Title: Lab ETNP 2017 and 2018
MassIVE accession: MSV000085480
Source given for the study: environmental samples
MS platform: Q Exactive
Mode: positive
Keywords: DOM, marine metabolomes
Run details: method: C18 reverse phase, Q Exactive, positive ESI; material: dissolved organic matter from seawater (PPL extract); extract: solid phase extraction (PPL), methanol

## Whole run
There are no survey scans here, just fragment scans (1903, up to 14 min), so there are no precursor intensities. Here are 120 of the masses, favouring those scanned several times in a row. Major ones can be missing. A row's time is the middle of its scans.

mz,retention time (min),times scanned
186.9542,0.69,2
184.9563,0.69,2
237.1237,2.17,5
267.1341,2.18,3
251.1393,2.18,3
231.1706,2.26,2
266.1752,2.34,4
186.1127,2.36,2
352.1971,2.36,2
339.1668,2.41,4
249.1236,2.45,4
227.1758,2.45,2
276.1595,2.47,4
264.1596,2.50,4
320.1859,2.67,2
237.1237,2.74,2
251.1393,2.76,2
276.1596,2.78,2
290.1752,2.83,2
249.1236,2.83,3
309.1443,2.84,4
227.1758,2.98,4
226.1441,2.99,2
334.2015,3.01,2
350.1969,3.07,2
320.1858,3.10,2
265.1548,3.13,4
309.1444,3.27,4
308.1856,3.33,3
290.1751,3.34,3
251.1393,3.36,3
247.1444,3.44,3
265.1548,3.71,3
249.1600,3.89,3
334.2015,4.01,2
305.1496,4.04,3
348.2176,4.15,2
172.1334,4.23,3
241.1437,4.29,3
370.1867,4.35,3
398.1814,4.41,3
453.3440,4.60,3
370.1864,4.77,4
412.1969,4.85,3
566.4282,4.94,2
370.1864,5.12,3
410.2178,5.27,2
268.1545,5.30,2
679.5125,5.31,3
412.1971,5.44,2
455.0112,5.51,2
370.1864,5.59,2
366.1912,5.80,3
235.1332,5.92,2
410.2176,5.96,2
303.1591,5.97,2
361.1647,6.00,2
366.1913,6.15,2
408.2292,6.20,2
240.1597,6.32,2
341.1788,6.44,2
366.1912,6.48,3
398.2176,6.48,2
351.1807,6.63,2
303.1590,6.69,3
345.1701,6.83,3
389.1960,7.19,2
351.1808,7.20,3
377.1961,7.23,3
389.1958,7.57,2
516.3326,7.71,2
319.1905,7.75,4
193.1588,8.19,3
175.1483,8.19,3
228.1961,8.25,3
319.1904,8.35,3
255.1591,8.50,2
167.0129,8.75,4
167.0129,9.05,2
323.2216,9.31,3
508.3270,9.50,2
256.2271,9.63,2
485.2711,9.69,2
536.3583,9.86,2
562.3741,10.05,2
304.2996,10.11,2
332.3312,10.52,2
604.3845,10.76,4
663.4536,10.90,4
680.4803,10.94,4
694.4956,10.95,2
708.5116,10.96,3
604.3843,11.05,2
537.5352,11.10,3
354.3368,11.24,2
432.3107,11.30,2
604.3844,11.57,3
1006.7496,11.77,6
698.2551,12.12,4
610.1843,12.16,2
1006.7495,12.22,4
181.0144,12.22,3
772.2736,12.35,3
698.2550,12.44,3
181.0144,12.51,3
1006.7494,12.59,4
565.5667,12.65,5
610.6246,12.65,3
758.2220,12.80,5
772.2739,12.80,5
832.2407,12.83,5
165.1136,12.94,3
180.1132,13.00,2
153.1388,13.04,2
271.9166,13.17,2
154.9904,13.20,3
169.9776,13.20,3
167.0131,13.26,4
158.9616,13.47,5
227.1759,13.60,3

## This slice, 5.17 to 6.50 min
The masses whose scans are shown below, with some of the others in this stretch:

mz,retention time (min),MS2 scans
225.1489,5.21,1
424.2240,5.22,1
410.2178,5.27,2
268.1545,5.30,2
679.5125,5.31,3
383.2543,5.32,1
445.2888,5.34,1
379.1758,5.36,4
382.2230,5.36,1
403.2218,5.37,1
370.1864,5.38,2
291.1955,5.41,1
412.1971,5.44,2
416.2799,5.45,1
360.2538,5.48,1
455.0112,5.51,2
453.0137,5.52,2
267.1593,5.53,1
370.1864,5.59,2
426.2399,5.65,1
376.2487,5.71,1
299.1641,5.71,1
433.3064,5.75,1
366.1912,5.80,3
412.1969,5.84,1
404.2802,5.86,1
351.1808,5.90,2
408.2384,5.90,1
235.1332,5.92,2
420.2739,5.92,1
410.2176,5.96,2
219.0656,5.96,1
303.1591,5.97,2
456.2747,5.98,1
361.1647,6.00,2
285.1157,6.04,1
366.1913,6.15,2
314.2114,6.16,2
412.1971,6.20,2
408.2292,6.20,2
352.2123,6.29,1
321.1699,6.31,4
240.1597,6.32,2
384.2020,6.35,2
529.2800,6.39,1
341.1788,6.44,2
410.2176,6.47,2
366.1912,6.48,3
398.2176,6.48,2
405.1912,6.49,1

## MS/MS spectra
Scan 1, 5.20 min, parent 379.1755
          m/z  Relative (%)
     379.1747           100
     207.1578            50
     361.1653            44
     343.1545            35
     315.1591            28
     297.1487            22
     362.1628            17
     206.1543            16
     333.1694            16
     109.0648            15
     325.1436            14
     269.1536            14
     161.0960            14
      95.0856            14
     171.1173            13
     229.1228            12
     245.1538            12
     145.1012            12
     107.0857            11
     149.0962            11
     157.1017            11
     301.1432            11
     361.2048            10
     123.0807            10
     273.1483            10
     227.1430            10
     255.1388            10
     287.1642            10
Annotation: C20H27O7+; most likely C20H26O7 as [M+H]+. No structure assigned.
Annotated peaks: 95.0856: C7H11+; 107.0857: C8H11+; 109.0648: C7H9O+; 123.0807: C8H11O+; 145.1012: C11H13+; 149.0962: C10H13O+; 157.1017: C12H13+; 161.0960: C11H13O+; 171.1173: C13H15+; 227.1430: C16H19O+; 229.1228: C15H17O2+; 245.1538: C16H21O2+; 255.1388: C17H19O2+; 269.1536: C18H21O2+; 273.1483: C17H21O3+; 287.1642: C18H23O3+ (C2H4O4 lost); 297.1487: C19H21O3+; 301.1432: C18H21O4+ (C2H6O3 lost); 315.1591: C19H23O4+ (CH2O2 + H2O lost); 325.1436: C20H21O4+ (3 H2O lost); 333.1694: C19H25O5+ (CH2O2 lost); 343.1545: C20H23O5+ (2 H2O lost); 361.1653: C20H25O6+ (H2O lost); 379.1747: precursor

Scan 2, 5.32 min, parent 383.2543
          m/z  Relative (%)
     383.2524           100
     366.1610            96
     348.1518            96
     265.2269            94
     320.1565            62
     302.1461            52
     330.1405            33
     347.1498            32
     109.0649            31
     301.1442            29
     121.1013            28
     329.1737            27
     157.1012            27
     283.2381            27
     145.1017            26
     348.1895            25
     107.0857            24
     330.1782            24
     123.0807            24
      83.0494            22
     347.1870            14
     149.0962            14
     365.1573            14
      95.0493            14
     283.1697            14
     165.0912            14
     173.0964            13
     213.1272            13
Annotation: The ion is C20H35N2O5+. A better scan would help confirm this.

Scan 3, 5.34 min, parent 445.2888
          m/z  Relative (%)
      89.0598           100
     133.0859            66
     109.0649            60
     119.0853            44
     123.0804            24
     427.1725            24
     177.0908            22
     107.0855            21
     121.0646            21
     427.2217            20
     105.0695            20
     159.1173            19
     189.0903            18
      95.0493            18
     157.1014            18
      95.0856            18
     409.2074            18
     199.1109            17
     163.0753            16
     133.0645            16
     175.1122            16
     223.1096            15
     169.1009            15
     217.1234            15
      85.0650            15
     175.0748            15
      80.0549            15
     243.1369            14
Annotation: By mass alone: 169.1009 C13H13+, 159.1173 C12H15+, 157.1014 C12H13+, 133.0859 C6H13O3+, 123.0804 C8H11O+, 119.0853 C9H11+, 109.0649 C7H9O+, 107.0855 C8H11+, 105.0695 C8H9+, 95.0856 C7H11+, 95.0493 C6H7O+, 89.0598 C4H9O2+, 85.0650 C5H9O+. Formula: undetermined. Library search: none.

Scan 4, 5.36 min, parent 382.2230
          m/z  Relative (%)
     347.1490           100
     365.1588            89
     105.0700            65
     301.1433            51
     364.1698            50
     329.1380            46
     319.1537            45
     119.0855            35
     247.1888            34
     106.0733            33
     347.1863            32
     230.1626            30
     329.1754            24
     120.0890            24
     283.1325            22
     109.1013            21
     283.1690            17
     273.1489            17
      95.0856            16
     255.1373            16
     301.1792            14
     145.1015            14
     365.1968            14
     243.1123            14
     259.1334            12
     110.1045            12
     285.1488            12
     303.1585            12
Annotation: C20H32NO6+; most likely C20H28O6 as [M+NH4]+. No structure assigned.
Annotated peaks: 95.0856: C7H11+; 105.0700: C8H9+; 109.1013: C8H13+; 119.0855: C9H11+; 145.1015: C11H13+; 255.1373: C17H19O2+; 273.1489: C17H21O3+; 283.1325: C18H19O3+; 283.1690: C19H23O2+; 285.1488: C18H21O3+; 301.1433: C18H21O4+; 301.1792: C19H25O3+; 303.1585: C18H23O4+; 319.1537: C18H23O5+; 329.1754: C20H25O4+ (2 H2O + NH3 lost); 347.1863: C20H27O5+ (H2O + NH3 lost); 365.1968: C20H29O6+ (NH3 lost)

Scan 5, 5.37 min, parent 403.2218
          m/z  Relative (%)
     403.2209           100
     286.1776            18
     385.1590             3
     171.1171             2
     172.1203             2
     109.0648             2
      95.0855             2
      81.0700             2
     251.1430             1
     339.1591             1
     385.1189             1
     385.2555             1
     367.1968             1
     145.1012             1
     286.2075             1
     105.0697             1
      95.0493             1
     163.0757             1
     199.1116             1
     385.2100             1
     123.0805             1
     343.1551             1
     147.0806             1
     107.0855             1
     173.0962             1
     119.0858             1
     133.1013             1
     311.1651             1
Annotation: By mass alone: 171.1171 C13H15+, 109.0648 C7H9O+, 95.0855 C7H11+, 81.0700 C6H9+. Tentative formulas, best first: C22H31N2O5+ 0.24. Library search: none.

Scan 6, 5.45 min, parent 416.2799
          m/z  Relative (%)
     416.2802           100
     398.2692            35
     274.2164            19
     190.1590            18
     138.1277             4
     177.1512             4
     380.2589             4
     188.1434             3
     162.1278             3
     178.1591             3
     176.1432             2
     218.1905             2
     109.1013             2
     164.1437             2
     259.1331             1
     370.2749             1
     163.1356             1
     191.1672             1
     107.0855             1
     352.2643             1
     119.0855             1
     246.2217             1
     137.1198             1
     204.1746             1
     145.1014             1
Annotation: C25H38NO4+; most likely C25H37NO4 as [M+H]+. No structure assigned.
Annotated peaks: 109.1013: C8H13+; 138.1277: C9H16N+; 162.1278: C11H16N+; 164.1437: C11H18N+; 176.1432: C12H18N+; 177.1512: C12H19N+•; 178.1591: C12H20N+; 188.1434: C13H18N+; 190.1590: C13H20N+; 218.1905: C15H24N+; 259.1331: C16H19O3+; 274.2164: C18H28NO+; 370.2749: C24H36NO2+ (CH2O2 lost); 380.2589: C25H34NO2+ (2 H2O lost); 398.2692: C25H36NO3+ (H2O lost); 416.2802: precursor
Ranked candidates for C25H37NO4 [M+H]+: Phomacin C, CC1=CC2C=C(C)C(C)C3C(CC(C)C)NC(=O)C23C(=O)C=CC(O)CC(CO)C1, p=0.09; Cytochrysin B, CC1=CC2C=C(C)C(C)C3C(CC(C)C)NC(=O)C23OC(=O)C=CC(O)CC(C)C1, p=0.04; none of these, p=0.87

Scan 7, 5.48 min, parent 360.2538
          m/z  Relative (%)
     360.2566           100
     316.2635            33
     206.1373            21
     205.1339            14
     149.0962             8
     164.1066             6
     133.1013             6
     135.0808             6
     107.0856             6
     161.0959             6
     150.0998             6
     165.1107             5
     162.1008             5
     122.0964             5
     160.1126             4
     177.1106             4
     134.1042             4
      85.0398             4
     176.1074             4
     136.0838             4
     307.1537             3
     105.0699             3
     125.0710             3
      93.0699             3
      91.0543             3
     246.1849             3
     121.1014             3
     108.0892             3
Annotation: Neutral losses: CO2 to 316.2635. By mass alone: 160.1126 C11H14N+, 149.0962 C10H13O+, 135.0808 C9H11O+, 133.1013 C10H13+, 125.0710 C6H9N2O+, 122.0964 C8H12N+, 121.1014 C9H13+, 107.0856 C8H11+, 105.0699 C8H9+, 93.0699 C7H9+, 91.0543 C7H7+, 85.0398 C3H5N2O+. Formula: undetermined. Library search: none.

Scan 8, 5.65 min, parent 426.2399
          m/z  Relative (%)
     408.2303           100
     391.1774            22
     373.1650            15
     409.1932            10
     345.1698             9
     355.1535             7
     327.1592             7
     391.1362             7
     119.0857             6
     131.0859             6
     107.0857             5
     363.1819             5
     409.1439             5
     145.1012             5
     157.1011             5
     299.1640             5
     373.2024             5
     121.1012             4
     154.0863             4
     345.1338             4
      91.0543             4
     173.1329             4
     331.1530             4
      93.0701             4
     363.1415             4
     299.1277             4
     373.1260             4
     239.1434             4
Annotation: Neutral losses: H2O to 408.2303. Tentative formulas, best first: C22H37NO5P+ 0.85. If right, neutral C22H36NO5P, [M+H]+. Under C22H37NO5P+: assigned ions: 408.2303 C22H35NO4P+, 173.1329 C13H17+, 157.1011 C12H13+, 154.0863 C8H12NO2+, 145.1012 C11H13+, 131.0859 C10H11+, 121.1012 C9H13+, 119.0857 C9H11+, 107.0857 C8H11+, 93.0701 C7H9+, 91.0543 C7H7+. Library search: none.

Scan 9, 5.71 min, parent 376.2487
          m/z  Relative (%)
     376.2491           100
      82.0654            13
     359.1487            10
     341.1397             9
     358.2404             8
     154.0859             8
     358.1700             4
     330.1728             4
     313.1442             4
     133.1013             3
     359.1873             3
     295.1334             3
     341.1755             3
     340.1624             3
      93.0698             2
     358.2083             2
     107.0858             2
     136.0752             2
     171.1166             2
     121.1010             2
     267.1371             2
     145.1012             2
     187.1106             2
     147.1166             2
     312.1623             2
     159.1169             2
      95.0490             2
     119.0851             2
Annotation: By mass alone: 171.1166 C13H15+, 159.1169 C12H15+, 147.1166 C11H15+, 145.1012 C11H13+, 133.1013 C10H13+, 121.1010 C9H13+, 119.0851 C9H11+, 107.0858 C8H11+, 95.0490 C6H7O+, 93.0698 C7H9+, 82.0654 C5H8N+. Formula: undetermined. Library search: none.

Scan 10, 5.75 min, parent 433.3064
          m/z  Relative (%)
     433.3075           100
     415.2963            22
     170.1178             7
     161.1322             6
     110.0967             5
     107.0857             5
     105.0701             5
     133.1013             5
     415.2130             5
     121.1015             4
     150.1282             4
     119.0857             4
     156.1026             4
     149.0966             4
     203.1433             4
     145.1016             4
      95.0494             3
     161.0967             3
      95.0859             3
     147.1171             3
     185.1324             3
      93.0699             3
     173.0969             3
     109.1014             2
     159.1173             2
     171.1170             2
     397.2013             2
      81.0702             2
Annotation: Tentative composition C25H41N2O4+.
Annotated peaks: 81.0702: C6H9+; 93.0699: C7H9+; 95.0494: C6H7O+; 95.0859: C7H11+; 105.0701: C8H9+; 107.0857: C8H11+; 109.1014: C8H13+; 110.0967: C7H12N+; 119.0857: C9H11+; 121.1015: C9H13+; 133.1013: C10H13+; 145.1016: C11H13+; 147.1171: C11H15+; 149.0966: C10H13O+; 150.1282: C10H16N+; 156.1026: C8H14NO2+; 159.1173: C12H15+; 161.0967: C11H13O+; 161.1322: C12H17+; 170.1178: C9H16NO2+; 171.1170: C13H15+; 173.0969: C12H13O+; 185.1324: C14H17+; 203.1433: C14H19O+; 415.2963: C25H39N2O3+ (H2O lost); 433.3075: precursor

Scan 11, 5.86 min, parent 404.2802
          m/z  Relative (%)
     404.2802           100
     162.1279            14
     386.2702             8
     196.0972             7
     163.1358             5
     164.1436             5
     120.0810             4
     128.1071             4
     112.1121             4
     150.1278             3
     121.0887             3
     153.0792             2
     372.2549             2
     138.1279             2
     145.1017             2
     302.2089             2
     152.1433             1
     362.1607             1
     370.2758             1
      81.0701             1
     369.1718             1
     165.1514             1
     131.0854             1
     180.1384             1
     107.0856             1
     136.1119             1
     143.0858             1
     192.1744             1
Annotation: Tentative composition C24H38NO4+.
Annotated peaks: 81.0701: C6H9+; 107.0856: C8H11+; 112.1121: C7H14N+; 120.0810: C8H10N+; 121.0887: C8H11N+•; 128.1071: C7H14NO+; 131.0854: C10H11+; 136.1119: C9H14N+; 138.1279: C9H16N+; 143.0858: C11H11+; 145.1017: C11H13+; 150.1278: C10H16N+; 152.1433: C10H18N+; 153.0792: C8H11NO2+•; 162.1279: C11H16N+; 163.1358: C11H17N+•; 164.1436: C11H18N+; 180.1384: C11H18NO+; 192.1744: C13H22N+; 196.0972: C10H14NO3+; 372.2549: C23H34NO3+ (CH4O lost); 386.2702: C24H36NO3+ (H2O lost); 404.2802: precursor

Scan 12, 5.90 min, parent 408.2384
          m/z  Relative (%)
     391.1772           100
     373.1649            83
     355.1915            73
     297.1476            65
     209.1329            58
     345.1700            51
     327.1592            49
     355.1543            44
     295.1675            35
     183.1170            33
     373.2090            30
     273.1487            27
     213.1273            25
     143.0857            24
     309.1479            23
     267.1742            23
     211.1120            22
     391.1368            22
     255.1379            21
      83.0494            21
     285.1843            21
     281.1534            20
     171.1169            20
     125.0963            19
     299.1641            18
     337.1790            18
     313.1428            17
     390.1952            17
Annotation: C22H34NO6+; most likely C22H30O6 as [M+NH4]+. No structure assigned.
Annotated peaks: 83.0494: C5H7O+; 125.0963: C8H13O+; 143.0857: C11H11+; 171.1169: C13H15+; 183.1170: C14H15+; 209.1329: C16H17+; 211.1120: C15H15O+; 213.1273: C15H17O+; 267.1742: C19H23O+; 273.1487: C17H21O3+; 281.1534: C19H21O2+; 285.1843: C19H25O2+; 297.1476: C19H21O3+; 299.1641: C19H23O3+; 309.1479: C20H21O3+; 313.1428: C19H21O4+; 327.1592: C20H23O4+; 337.1790: C22H25O3+; 345.1700: C20H25O5+; 355.1915: C22H27O4+ (2 H2O + NH3 lost)

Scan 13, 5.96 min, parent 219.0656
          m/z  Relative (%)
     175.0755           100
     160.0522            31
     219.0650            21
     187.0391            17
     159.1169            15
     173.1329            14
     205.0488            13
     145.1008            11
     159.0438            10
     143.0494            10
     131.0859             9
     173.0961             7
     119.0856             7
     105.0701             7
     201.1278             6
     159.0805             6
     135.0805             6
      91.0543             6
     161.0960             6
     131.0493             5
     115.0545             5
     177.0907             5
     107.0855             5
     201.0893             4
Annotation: The ion is C12H11O4+.
Annotated peaks: 91.0543: C7H7+; 105.0701: C8H9+; 115.0545: C9H7+; 119.0856: C9H11+ (C3O4 lost); 131.0493: C9H7O+ (C3H4O3 lost); 131.0859: C10H11+ (C2O4 lost); 135.0805: C9H11O+ (C3O3 lost); 143.0494: C10H7O+ (C2H4O3 lost); 159.0438: C10H7O2+ (C2H4O2 lost); 160.0522: C10H8O2+•; 175.0755: C11H11O2+ (CO2 lost); 187.0391: C11H7O3+ (CH4O lost); 205.0488: C11H9O4+ (CH2 lost); 219.0650: precursor

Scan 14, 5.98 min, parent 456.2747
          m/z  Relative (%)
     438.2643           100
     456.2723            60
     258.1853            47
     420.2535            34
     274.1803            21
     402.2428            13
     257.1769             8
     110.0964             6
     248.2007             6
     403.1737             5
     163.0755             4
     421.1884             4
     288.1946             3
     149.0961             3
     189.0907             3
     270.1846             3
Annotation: The ion is C27H38NO5+.
Annotated peaks: 110.0964: C7H12N+; 163.0755: C10H11O2+; 248.2007: C16H26NO+; 258.1853: C17H24NO+; 274.1803: C17H24NO2+; 402.2428: C27H32NO2+ (3 H2O lost); 420.2535: C27H34NO3+ (2 H2O lost); 438.2643: C27H36NO4+ (H2O lost); 456.2723: precursor

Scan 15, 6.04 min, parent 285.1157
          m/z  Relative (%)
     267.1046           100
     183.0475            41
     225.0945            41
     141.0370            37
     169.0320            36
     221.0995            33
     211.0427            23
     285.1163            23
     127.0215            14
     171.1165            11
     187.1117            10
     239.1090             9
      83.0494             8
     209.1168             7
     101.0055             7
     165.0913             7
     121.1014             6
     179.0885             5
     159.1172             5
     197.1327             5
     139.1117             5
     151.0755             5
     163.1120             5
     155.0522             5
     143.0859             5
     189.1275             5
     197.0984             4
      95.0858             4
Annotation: The ion is C14H21O4S+.
Annotated peaks: 83.0494: C5H7O+; 95.0858: C7H11+; 101.0055: C4H5OS+; 121.1014: C9H13+; 127.0215: C6H7OS+; 139.1117: C9H15O+; 141.0370: C7H9OS+; 143.0859: C11H11+; 151.0755: C9H11O2+; 155.0522: C8H11OS+; 159.1172: C12H15+; 163.1120: C11H15O+; 165.0913: C10H13O2+; 169.0320: C8H9O2S+; 171.1165: C13H15+; 179.0885: C11H15S+; 183.0475: C9H11O2S+; 187.1117: C13H15O+; 189.1275: C13H17O+ (CH4O3S lost); 209.1168: C12H17O3+ (C2H4OS lost); 211.0427: C10H11O3S+ (C4H10O lost); 221.0995: C13H17OS+ (CH2O2 + H2O lost); 225.0945: C12H17O2S+ (C2H4O2 lost); 239.1090: C13H19O2S+ (CH2O2 lost); 267.1046: C14H19O3S+ (H2O lost); 285.1163: precursor

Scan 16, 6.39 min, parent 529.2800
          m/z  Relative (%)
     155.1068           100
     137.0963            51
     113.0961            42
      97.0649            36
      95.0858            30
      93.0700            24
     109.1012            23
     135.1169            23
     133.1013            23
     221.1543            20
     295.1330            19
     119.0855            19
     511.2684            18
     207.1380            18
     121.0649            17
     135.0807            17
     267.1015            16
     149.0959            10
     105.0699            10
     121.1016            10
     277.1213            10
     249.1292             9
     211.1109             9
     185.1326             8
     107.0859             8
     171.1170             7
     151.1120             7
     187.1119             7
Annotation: The ion is C30H41O8+.
Annotated peaks: 93.0700: C7H9+; 95.0858: C7H11+; 97.0649: C6H9O+; 105.0699: C8H9+; 107.0859: C8H11+; 109.1012: C8H13+; 113.0961: C7H13O+; 119.0855: C9H11+; 121.0649: C8H9O+; 121.1016: C9H13+; 133.1013: C10H13+; 135.0807: C9H11O+; 135.1169: C10H15+; 137.0963: C9H13O+; 149.0959: C10H13O+; 151.1120: C10H15O+; 155.1068: C9H15O2+; 171.1170: C13H15+; 185.1326: C14H17+; 187.1119: C13H15O+; 207.1380: C13H19O2+; 211.1109: C15H15O+; 221.1543: C14H21O2+; 267.1015: C17H15O3+; 277.1213: C19H17O2+; 295.1330: C19H19O3+; 511.2684: C30H39O7+ (H2O lost)

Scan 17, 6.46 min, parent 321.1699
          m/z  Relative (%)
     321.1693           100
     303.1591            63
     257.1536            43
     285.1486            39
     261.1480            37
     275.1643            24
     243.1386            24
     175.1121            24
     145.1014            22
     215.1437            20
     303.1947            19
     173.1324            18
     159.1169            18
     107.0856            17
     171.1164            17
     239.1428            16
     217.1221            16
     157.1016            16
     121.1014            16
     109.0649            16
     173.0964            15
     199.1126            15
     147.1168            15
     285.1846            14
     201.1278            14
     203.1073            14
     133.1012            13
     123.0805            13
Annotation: The ion is C18H25O5+.
Annotated peaks: 107.0856: C8H11+; 109.0649: C7H9O+; 121.1014: C9H13+; 123.0805: C8H11O+; 133.1012: C10H13+; 145.1014: C11H13+; 147.1168: C11H15+; 157.1016: C12H13+; 159.1169: C12H15+; 171.1164: C13H15+; 173.0964: C12H13O+; 173.1324: C13H17+; 175.1121: C12H15O+; 199.1126: C14H15O+; 201.1278: C14H17O+; 203.1073: C13H15O2+; 215.1437: C15H19O+; 217.1221: C14H17O2+; 239.1428: C17H19O+; 243.1386: C16H19O2+ (C2H6O3 lost); 257.1536: C17H21O2+ (CH2O2 + H2O lost); 261.1480: C16H21O3+ (C2H4O2 lost); 275.1643: C17H23O3+ (CH2O2 lost); 285.1486: C18H21O3+ (2 H2O lost); 303.1591: C18H23O4+ (H2O lost); 321.1693: precursor

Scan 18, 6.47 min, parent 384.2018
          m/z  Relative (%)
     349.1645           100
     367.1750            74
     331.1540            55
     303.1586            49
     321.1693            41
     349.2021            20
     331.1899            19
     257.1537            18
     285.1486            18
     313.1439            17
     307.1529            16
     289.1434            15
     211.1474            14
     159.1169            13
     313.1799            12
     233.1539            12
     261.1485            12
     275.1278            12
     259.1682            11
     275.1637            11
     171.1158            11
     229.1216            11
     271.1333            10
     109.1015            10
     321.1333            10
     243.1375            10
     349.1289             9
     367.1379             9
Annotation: C19H30NO7+; most likely C19H26O7 as [M+NH4]+. No structure assigned.
Annotated peaks: 109.1015: C8H13+; 159.1169: C12H15+; 211.1474: C16H19+; 233.1539: C15H21O2+; 243.1375: C16H19O2+; 257.1537: C17H21O2+; 259.1682: C17H23O2+; 261.1485: C16H21O3+; 271.1333: C17H19O3+; 275.1278: C16H19O4+; 275.1637: C17H23O3+; 285.1486: C18H21O3+; 289.1434: C17H21O4+; 303.1586: C18H23O4+; 307.1529: C17H23O5+ (C2H7NO2 lost); 313.1439: C19H21O4+; 321.1333: C17H21O6+; 321.1693: C18H25O5+ (CH5NO2 lost); 331.1540: C19H23O5+ (2 H2O + NH3 lost); 349.1645: C19H25O6+ (H2O + NH3 lost); 367.1750: C19H27O7+ (NH3 lost)

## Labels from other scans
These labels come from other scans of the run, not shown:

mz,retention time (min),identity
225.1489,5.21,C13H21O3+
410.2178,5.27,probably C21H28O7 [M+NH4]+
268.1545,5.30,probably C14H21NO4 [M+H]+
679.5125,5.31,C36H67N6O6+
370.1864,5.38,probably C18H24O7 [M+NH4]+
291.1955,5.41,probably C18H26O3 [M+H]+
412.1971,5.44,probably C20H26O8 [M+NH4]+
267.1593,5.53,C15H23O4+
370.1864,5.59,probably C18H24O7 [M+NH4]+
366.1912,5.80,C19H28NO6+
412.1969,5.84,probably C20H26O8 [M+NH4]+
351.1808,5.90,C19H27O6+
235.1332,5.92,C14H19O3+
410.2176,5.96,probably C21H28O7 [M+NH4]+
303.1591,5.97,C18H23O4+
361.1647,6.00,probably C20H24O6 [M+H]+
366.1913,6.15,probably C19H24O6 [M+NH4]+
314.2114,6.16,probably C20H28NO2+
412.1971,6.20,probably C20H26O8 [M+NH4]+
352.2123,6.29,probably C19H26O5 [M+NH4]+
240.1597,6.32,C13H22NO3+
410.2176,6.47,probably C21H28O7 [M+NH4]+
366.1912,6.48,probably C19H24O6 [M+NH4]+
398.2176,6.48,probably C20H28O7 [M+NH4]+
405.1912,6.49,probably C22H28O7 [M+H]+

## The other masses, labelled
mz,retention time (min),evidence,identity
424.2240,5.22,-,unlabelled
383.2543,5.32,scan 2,probably C20H35N2O5+
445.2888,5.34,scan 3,unlabelled
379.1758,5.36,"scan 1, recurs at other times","probably C20H26O7 [M+H]+ (perhaps background, or a peak's tail)"
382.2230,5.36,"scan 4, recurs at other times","probably C20H28O6 [M+NH4]+ (perhaps background, or a peak's tail)"
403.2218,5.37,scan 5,unlabelled
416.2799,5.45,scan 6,probably C25H37NO4 [M+H]+
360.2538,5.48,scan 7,unlabelled
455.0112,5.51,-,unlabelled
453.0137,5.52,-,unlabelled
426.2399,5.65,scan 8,unlabelled
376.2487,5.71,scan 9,unlabelled
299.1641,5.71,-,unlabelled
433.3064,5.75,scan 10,tentatively C25H41N2O4+
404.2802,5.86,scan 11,tentatively C24H38NO4+
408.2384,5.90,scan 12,probably C22H30O6 [M+NH4]+
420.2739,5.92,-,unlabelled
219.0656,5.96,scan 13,C12H11O4+
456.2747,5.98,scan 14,C27H38NO5+
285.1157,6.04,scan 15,C14H21O4S+
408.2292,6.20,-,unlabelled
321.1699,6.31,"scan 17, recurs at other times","C18H25O5+ (perhaps background, or a peak's tail)"
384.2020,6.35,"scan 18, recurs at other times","probably C19H26O7 [M+NH4]+ (perhaps background, or a peak's tail)"
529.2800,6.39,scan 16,C30H41O8+
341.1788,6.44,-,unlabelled